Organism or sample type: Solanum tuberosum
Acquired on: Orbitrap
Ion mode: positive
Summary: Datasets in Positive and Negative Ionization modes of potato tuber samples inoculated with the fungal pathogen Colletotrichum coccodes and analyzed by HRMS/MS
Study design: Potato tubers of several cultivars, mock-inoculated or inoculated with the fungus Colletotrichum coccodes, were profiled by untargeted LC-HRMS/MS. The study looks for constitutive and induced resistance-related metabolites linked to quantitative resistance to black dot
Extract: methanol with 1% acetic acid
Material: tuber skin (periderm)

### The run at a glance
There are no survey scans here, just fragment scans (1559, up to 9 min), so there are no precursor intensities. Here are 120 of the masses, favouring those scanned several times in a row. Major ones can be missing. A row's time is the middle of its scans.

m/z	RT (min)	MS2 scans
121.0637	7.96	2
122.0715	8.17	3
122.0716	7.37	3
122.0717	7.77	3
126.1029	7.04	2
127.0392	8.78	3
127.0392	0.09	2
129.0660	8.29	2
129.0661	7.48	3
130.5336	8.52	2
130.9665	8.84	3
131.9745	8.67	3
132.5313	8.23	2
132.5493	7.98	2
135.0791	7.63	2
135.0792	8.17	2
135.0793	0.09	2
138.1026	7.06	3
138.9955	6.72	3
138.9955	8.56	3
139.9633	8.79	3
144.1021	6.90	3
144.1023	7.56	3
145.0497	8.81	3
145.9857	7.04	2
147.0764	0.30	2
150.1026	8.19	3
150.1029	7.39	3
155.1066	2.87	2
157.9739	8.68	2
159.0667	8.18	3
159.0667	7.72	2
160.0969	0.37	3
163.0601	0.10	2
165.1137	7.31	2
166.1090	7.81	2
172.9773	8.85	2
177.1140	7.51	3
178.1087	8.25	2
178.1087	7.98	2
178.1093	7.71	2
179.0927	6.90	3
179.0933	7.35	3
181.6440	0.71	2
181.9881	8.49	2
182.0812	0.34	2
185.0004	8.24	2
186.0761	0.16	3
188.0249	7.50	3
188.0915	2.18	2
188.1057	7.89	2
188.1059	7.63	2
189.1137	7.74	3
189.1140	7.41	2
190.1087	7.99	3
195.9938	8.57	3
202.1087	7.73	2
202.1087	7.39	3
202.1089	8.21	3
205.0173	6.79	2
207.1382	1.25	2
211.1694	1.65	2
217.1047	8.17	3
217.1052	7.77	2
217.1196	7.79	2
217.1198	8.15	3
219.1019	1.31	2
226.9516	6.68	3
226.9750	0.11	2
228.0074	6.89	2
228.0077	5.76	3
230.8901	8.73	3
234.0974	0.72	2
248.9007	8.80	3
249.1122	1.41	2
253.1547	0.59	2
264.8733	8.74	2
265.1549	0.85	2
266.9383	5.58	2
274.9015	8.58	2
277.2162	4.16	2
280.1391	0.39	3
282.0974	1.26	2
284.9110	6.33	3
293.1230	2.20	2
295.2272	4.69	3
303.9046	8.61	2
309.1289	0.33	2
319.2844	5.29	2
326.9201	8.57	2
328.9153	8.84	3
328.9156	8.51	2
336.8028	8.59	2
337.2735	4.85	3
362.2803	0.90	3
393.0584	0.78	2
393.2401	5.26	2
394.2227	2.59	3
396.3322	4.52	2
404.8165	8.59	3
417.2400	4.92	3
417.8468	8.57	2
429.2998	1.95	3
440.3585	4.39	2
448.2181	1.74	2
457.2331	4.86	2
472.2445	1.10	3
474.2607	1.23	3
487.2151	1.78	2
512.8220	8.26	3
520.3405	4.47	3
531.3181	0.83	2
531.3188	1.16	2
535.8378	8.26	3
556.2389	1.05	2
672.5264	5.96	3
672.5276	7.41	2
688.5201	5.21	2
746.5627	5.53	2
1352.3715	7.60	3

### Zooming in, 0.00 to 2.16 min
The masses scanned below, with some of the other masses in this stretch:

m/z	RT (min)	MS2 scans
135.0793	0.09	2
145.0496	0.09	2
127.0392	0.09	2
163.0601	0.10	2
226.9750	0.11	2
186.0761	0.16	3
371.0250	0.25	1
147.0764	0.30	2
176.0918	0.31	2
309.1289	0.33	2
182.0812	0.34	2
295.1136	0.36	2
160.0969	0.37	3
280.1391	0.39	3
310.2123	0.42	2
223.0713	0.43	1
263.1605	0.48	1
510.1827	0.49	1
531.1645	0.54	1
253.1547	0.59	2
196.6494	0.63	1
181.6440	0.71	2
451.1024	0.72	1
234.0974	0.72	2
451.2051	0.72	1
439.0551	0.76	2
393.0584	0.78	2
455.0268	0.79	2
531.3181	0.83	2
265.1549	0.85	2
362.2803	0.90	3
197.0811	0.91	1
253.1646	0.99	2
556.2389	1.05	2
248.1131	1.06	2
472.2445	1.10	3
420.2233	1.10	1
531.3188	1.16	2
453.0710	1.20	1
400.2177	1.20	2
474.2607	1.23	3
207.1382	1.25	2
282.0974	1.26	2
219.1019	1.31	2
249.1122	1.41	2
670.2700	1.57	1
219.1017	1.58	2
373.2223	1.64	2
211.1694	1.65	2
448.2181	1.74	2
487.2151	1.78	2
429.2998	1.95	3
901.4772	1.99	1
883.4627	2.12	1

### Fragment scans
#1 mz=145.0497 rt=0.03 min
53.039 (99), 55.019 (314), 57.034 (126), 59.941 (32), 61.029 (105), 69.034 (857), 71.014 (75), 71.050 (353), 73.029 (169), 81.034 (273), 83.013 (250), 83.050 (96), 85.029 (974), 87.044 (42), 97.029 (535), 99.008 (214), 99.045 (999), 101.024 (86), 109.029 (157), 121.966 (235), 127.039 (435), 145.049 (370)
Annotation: Ion formula C6H9O4+; adduct and structure open. (p = 1.00).
Peak formulas, by exact mass:
  145.049 C6H9O4+ (precursor)
  127.039 C6H7O3+ (loss of H2O)
  109.029 C6H5O2+ (loss of 2 H2O)
  101.024 C4H5O3+ (loss of C2H4O)
  99.045 C5H7O2+ (loss of CH2O2)
  99.008 C4H3O3+ (loss of C2H6O)
  97.029 C5H5O2+ (loss of CH4O2)
  87.044 C4H7O2+ (loss of C2H2O2)
  85.029 C4H5O2+ (loss of C2H4O2)
  83.050 C5H7O+ (loss of CH2O3)
  83.013 C4H3O2+ (loss of C2H6O2)
  81.034 C5H5O+ (loss of CH2O2 + H2O)
  73.029 C3H5O2+ (loss of C3H4O2)
  71.050 C4H7O+ (loss of C2H2O3)
  71.014 C3H3O2+ (loss of C3H6O2)
  69.034 C4H5O+ (loss of C2H4O3)
  61.029 C2H5O2+ (loss of C4H4O2)
  57.034 C3H5O+ (loss of C3H4O3)
  55.019 C3H3O+ (loss of C3H6O3)
  53.039 C4H5+ (loss of C2H4O4)

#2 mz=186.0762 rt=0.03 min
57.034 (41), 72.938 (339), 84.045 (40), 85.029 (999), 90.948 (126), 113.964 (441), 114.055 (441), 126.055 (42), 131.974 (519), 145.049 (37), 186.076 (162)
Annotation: Ion formula C8H12NO4+; adduct and structure open. (p = 0.99).
Peak formulas, by exact mass:
  186.076 C8H12NO4+ (precursor)
  126.055 C6H8NO2+ (loss of C2H4O2)
  114.055 C5H8NO2+ (loss of C3H4O2)
  85.029 C4H5O2+
  84.045 C4H6NO+
  57.034 C3H5O+

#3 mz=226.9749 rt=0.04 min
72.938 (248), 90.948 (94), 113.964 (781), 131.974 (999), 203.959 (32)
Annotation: Reads as inorganic or metal-containing ion. (p = 0.80)

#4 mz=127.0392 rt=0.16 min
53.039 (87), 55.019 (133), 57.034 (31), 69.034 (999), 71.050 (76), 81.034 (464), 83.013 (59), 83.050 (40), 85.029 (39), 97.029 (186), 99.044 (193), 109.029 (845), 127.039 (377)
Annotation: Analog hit: Monomethyl glutaric acid | COC(=O)CCCC(=O)O | [M+H-H2O]+ | delta -2.0157 | -H2. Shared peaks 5, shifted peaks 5. Ion formula C6H7O3+. The link is tentative.
Peak formulas, by exact mass:
  127.039 C6H7O3+ (precursor)
  109.029 C6H5O2+ (loss of H2O)
  99.044 C5H7O2+ (loss of CO)
  97.029 C5H5O2+ (loss of CH2O)
  85.029 C4H5O2+ (loss of C2H2O)
  83.050 C5H7O+ (loss of CO2)
  83.013 C4H3O2+ (loss of C2H4O)
  81.034 C5H5O+ (loss of CH2O2)
  71.050 C4H7O+ (loss of C2O2)
  69.034 C4H5O+ (loss of C2H2O2)
  57.034 C3H5O+ (loss of C3H2O2)
  55.019 C3H3O+ (loss of C3H4O2)
  53.039 C4H5+ (loss of C2H2O3)

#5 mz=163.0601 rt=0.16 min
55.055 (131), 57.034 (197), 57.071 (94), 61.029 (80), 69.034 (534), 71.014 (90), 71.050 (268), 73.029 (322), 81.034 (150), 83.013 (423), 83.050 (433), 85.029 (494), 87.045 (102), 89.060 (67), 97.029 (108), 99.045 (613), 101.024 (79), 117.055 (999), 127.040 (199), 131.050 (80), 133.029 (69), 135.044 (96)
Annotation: Ion formula C6H11O5+; adduct and structure open. (p = 1.00).
Peak formulas, by exact mass:
  127.040 C6H7O3+ (loss of 2 H2O)
  117.055 C5H9O3+ (loss of CH2O2)
  101.024 C4H5O3+ (loss of C2H6O2)
  99.045 C5H7O2+ (loss of CH2O2 + H2O)
  97.029 C5H5O2+
  89.060 C4H9O2+ (loss of C2H2O3)
  87.045 C4H7O2+ (loss of C2H4O3)
  85.029 C4H5O2+ (loss of C2H6O3)
  83.050 C5H7O+ (loss of CH4O4)
  83.013 C4H3O2+
  81.034 C5H5O+
  73.029 C3H5O2+ (loss of C3H6O3)
  71.050 C4H7O+ (loss of C2H4O4)
  71.014 C3H3O2+ (loss of C3H8O3)
  69.034 C4H5O+ (loss of C2H6O4)
  61.029 C2H5O2+
  57.071 C4H9+
  57.034 C3H5O+
  55.055 C4H7+

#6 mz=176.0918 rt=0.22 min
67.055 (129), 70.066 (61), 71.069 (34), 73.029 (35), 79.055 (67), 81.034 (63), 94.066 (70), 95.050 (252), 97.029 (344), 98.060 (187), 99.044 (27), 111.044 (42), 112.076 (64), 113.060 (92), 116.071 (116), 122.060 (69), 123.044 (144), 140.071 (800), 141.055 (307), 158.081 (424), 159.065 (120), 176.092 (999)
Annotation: Ion C7H14NO4+, likely [M+H]+ of C7H13NO4; structure open. (p = 0.72).
Possible structures for C7H13NO4 [M+H]+ (probability):
  Calistegin B2, OC1C2CCC(O)(N2)C(O)C1O 0.07
  3,5-dihydroxy-7-iminoheptanoic acid, N=CCC(O)CC(O)CC(=O)O 0.06
  other 0.87
Peak formulas, by exact mass:
  176.092 C7H14NO4+ (precursor)
  159.065 C7H11O4+ (loss of NH3)
  158.081 C7H12NO3+ (loss of H2O)
  141.055 C7H9O3+ (loss of H2O + NH3)
  140.071 C7H10NO2+ (loss of 2 H2O)
  123.044 C7H7O2+ (loss of 2 H2O + NH3)
  122.060 C7H8NO+ (loss of 3 H2O)
  116.071 C5H10NO2+ (loss of C2H4O2)
  113.060 C6H9O2+ (loss of CH5NO2)
  112.076 C6H10NO+ (loss of CH2O2 + H2O)
  111.044 C6H7O2+
  98.060 C5H8NO+ (loss of C2H6O3)
  97.029 C5H5O2+
  95.050 C6H7O+
  94.066 C6H8N+
  81.034 C5H5O+
  79.055 C6H7+
  73.029 C3H5O2+
  70.066 C4H8N+
  67.055 C5H7+

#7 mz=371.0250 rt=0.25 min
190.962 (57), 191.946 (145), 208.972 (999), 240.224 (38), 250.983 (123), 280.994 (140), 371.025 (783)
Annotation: Reads as inorganic or metal-containing ion. (p = 0.80)

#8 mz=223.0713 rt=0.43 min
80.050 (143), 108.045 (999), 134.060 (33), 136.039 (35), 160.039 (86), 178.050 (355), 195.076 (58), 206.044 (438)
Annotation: Tentative composition C10H11N2O4+. (p = 0.64).
Peak formulas, by exact mass:
  206.044 C10H8NO4+ (loss of NH3)
  195.076 C9H11N2O3+ (loss of CO)
  178.050 C9H8NO3+ (loss of CH3NO)
  160.039 C9H6NO2+ (loss of CH5NO2)
  108.045 C6H6NO+
  80.050 C5H6N+

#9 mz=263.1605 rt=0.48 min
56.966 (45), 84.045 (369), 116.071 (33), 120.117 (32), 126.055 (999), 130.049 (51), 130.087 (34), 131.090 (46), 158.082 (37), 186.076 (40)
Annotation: Tentative composition C11H23N2O5+. (p = 0.65).
Peak formulas, by exact mass:
  130.049 C5H8NO3+
  126.055 C6H8NO2+
  84.045 C4H6NO+

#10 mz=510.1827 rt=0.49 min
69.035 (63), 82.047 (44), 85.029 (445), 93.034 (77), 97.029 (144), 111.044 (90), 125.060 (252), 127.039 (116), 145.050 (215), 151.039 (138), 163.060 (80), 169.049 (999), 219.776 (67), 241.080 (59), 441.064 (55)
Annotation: [M+NH4]+ of C20H28O14; a weak lead is COc1cc(C(=O)OC2OC(CO)C(O)C(O)C2O)ccc1OC1OC(CO)C(O)C(O)C1O or something close to it. (p = 0.51).
Peak formulas, by exact mass:
  169.049 C8H9O4+
  163.060 C6H11O5+
  151.039 C8H7O3+
  145.050 C6H9O4+
  127.039 C6H7O3+
  125.060 C7H9O2+
  111.044 C6H7O2+
  97.029 C5H5O2+
  93.034 C6H5O+
  85.029 C4H5O2+
  69.035 C4H5O+

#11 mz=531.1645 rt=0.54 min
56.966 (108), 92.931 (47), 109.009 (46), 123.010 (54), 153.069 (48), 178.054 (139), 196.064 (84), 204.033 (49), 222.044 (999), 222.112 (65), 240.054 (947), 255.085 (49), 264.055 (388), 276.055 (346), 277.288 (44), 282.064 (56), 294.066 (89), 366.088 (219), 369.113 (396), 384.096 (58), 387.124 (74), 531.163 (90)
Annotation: Precursor loses C6H10O5 to 369.113. Candidate ion formulas, none certain: C22H31N2O11S+, score 0.57. Under C22H31N2O11S+: fragment formulas: 387.124 C16H23N2O7S+, 384.096 C13H22NO10S+, 369.113 C16H21N2O6S+, 366.088 C13H20NO9S+, 294.066 C10H16NO7S+, 276.055 C10H14NO6S+, 264.055 C9H14NO6S+, 255.085 C16H15OS+, 240.054 C7H14NO6S+, 222.112 C12H16NO3+, 222.044 C7H12NO5S+, 204.033 C7H10NO4S+, 196.064 C6H14NO4S+, 178.054 C6H12NO3S+, 153.069 C4H13N2O2S+.

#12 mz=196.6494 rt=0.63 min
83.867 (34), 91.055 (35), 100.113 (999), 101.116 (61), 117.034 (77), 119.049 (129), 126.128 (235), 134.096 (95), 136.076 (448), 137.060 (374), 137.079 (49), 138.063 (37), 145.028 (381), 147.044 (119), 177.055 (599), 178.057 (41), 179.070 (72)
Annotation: Unknown.

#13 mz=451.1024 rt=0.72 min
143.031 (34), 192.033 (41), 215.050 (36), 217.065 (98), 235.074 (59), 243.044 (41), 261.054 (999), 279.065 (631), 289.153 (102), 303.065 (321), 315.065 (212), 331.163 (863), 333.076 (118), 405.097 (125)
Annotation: Tentative composition C24H19O9+. (p = 0.78).
Peak formulas, by exact mass:
  405.097 C23H17O7+ (loss of CH2O2)
  333.076 C20H13O5+
  315.065 C20H11O4+
  279.065 C17H11O4+
  261.054 C17H9O3+
  217.065 C16H9O+

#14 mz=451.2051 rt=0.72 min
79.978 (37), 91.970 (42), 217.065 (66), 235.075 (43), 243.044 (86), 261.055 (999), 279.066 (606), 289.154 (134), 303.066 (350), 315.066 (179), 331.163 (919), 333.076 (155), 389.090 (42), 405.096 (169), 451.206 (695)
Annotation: Tentative composition C20H32N2NaO8+. Another ion of the same compound would help confirm this. Much of the strong signal is not assigned to this ion.

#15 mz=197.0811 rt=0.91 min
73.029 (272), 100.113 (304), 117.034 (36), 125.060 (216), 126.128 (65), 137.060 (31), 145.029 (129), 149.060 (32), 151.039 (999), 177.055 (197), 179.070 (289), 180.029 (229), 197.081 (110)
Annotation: Ion C10H13O4+, likely [M+H]+ of C10H12O4; structure open. (p = 0.81).
Peak formulas, by exact mass:
  197.081 C10H13O4+ (precursor)
  179.070 C10H11O3+ (loss of H2O)
  151.039 C8H7O3+ (loss of C2H6O)
  145.029 C9H5O2+
  125.060 C7H9O2+ (loss of C3H4O2)
  73.029 C3H5O2+

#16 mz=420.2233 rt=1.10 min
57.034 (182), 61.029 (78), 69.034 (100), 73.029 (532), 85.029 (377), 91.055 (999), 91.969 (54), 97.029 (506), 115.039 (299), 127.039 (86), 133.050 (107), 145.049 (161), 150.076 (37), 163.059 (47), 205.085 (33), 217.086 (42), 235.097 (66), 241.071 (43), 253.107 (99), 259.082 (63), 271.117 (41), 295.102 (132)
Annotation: Ion C19H34NO9+, likely [M+NH4]+ of C19H30O9; structure open. (p = 0.80).
Peak formulas, by exact mass:
  295.102 C11H19O9+
  259.082 C11H15O7+
  217.086 C13H13O3+
  145.049 C6H9O4+
  133.050 C5H9O4+
  127.039 C6H7O3+
  115.039 C5H7O3+
  97.029 C5H5O2+
  91.055 C7H7+
  85.029 C4H5O2+
  73.029 C3H5O2+
  69.034 C4H5O+
  61.029 C2H5O2+
  57.034 C3H5O+

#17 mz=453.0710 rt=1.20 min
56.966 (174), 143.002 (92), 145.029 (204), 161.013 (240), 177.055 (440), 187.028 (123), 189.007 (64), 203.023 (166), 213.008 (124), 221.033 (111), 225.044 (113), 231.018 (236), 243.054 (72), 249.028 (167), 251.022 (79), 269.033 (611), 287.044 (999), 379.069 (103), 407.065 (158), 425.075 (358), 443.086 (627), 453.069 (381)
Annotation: Probably not a sample metabolite as such: calcium adduct ion, CaC18H21O11+. (p = 0.82)

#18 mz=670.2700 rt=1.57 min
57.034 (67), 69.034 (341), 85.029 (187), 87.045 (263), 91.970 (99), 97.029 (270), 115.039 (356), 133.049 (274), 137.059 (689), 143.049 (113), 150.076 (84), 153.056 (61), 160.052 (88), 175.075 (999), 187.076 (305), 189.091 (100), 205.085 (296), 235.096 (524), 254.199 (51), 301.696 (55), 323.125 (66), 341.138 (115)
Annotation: Ion C31H44NO15+, likely [M+NH4]+ of C31H40O15; structure open. (p = 0.99). Likely class: Lignan glycosides.
Possible structures for C31H40O15 [M+NH4]+ (probability):
  COc1cc(C2OCC3C(c4ccc(OC5OCC(O)(CO)C5O)c(OC)c4)OCC23)ccc1OC1OC(CO)C(O)C(O)C1O 0.24
  COc1cc(C2OCC3C(c4ccc(OC5OC(COC6OCC(O)(CO)C6O)C(O)C(O)C5O)c(OC)c4)OCC23)ccc1O 0.06
  COc1cc(C2OCC3C(c4ccc(OC5OC(CO)C(O)C(O)C5OC5OCC(O)(CO)C5O)c(OC)c4)OCC23)ccc1O 0.05
  other 0.65
Peak formulas, by exact mass:
  189.091 C12H13O2+
  187.076 C12H11O2+
  175.075 C11H11O2+
  153.056 C8H9O3+
  150.076 C5H12NO4+
  143.049 C10H7O+
  137.059 C8H9O2+
  133.049 C5H9O4+
  115.039 C5H7O3+
  97.029 C5H5O2+
  87.045 C4H7O2+
  85.029 C4H5O2+
  69.034 C4H5O+
  57.034 C3H5O+

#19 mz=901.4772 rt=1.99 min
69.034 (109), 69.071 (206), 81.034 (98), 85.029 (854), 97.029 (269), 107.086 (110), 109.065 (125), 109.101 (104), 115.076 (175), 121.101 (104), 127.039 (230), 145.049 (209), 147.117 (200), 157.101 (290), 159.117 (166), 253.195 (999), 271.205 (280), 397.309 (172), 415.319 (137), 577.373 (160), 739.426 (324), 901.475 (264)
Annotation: Ion formula C45H73O18+; adduct and structure open. (p = 0.99). Likely class: Steroids and steroid derivatives.
Peak formulas, by exact mass:
  901.475 C45H73O18+ (precursor)
  739.426 C39H63O13+
  577.373 C33H53O8+
  159.117 C12H15+
  157.101 C12H13+
  147.117 C11H15+
  145.049 C6H9O4+
  127.039 C6H7O3+
  121.101 C9H13+
  115.076 C6H11O2+
  109.101 C8H13+
  109.065 C7H9O+
  107.086 C8H11+
  97.029 C5H5O2+
  85.029 C4H5O2+
  81.034 C5H5O+
  69.071 C5H9+
  69.034 C4H5O+

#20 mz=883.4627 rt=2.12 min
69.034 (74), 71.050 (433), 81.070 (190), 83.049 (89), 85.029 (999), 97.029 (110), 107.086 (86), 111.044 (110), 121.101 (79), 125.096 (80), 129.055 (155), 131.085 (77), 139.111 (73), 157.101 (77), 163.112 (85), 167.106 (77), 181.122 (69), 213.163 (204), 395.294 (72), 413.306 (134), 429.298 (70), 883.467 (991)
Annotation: Small ions: 163.112 C11H15O+, 157.101 C12H13+, 131.085 C10H11+, 129.055 C6H9O3+, 125.096 C8H13O+, 121.101 C9H13+, 111.044 C6H7O2+, 107.086 C8H11+, 97.029 C5H5O2+, 85.029 C4H5O2+, 83.049 C5H7O+, 81.070 C6H9+, 71.050 C4H7O+, 69.034 C4H5O+.

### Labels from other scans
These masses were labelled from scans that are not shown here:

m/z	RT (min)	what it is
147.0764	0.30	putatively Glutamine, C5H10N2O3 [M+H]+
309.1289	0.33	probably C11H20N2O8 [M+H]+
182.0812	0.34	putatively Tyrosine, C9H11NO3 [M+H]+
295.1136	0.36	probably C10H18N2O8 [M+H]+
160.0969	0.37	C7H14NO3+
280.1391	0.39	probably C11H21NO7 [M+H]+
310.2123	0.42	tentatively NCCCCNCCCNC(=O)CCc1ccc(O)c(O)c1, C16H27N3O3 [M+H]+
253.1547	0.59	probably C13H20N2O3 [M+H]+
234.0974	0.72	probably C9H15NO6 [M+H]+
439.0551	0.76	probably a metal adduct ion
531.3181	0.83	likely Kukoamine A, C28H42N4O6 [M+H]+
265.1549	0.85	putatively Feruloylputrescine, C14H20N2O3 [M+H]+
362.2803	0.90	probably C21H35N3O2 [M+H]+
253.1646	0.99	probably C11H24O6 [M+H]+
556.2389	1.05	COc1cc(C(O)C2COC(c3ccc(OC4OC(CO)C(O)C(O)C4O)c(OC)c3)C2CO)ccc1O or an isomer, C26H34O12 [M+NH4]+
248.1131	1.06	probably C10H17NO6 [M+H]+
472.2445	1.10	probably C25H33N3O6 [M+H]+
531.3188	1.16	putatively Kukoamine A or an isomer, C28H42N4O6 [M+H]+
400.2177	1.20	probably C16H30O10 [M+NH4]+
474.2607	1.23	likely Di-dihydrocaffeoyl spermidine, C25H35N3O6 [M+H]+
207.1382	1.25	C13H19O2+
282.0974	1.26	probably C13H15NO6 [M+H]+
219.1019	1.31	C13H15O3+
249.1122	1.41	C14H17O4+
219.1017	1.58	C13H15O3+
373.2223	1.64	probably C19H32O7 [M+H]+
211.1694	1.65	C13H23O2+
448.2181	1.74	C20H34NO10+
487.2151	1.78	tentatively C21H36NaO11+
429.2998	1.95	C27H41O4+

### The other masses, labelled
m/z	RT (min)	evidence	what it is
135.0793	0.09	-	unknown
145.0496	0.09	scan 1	C6H9O4+
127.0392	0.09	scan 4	C6H7O3+
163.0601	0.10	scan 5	C6H11O5+
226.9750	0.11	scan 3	probably an inorganic or metal-containing ion
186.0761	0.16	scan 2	C8H12NO4+
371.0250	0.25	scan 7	probably an inorganic or metal-containing ion
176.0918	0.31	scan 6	probably C7H13NO4 [M+H]+
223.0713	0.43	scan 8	tentatively C10H11N2O4+
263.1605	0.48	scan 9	tentatively C11H23N2O5+
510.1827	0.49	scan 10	tentatively COc1cc(C(=O)OC2OC(CO)C(O)C(O)C2O)ccc1OC1OC(CO)C(O)C(O)C1O or an isomer, C20H28O14 [M+NH4]+
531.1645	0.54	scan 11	unknown
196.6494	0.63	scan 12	unknown
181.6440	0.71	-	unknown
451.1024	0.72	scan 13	tentatively C24H19O9+
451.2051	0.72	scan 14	tentatively C20H32N2NaO8+ (the spectrum may be mixed)
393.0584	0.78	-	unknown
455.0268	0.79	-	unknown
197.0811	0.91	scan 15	probably C10H12O4 [M+H]+
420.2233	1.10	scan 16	probably C19H30O9 [M+NH4]+
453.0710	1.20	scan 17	probably a calcium adduct ion
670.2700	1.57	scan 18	probably C31H40O15 [M+NH4]+
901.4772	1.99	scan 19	C45H73O18+
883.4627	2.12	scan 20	unknown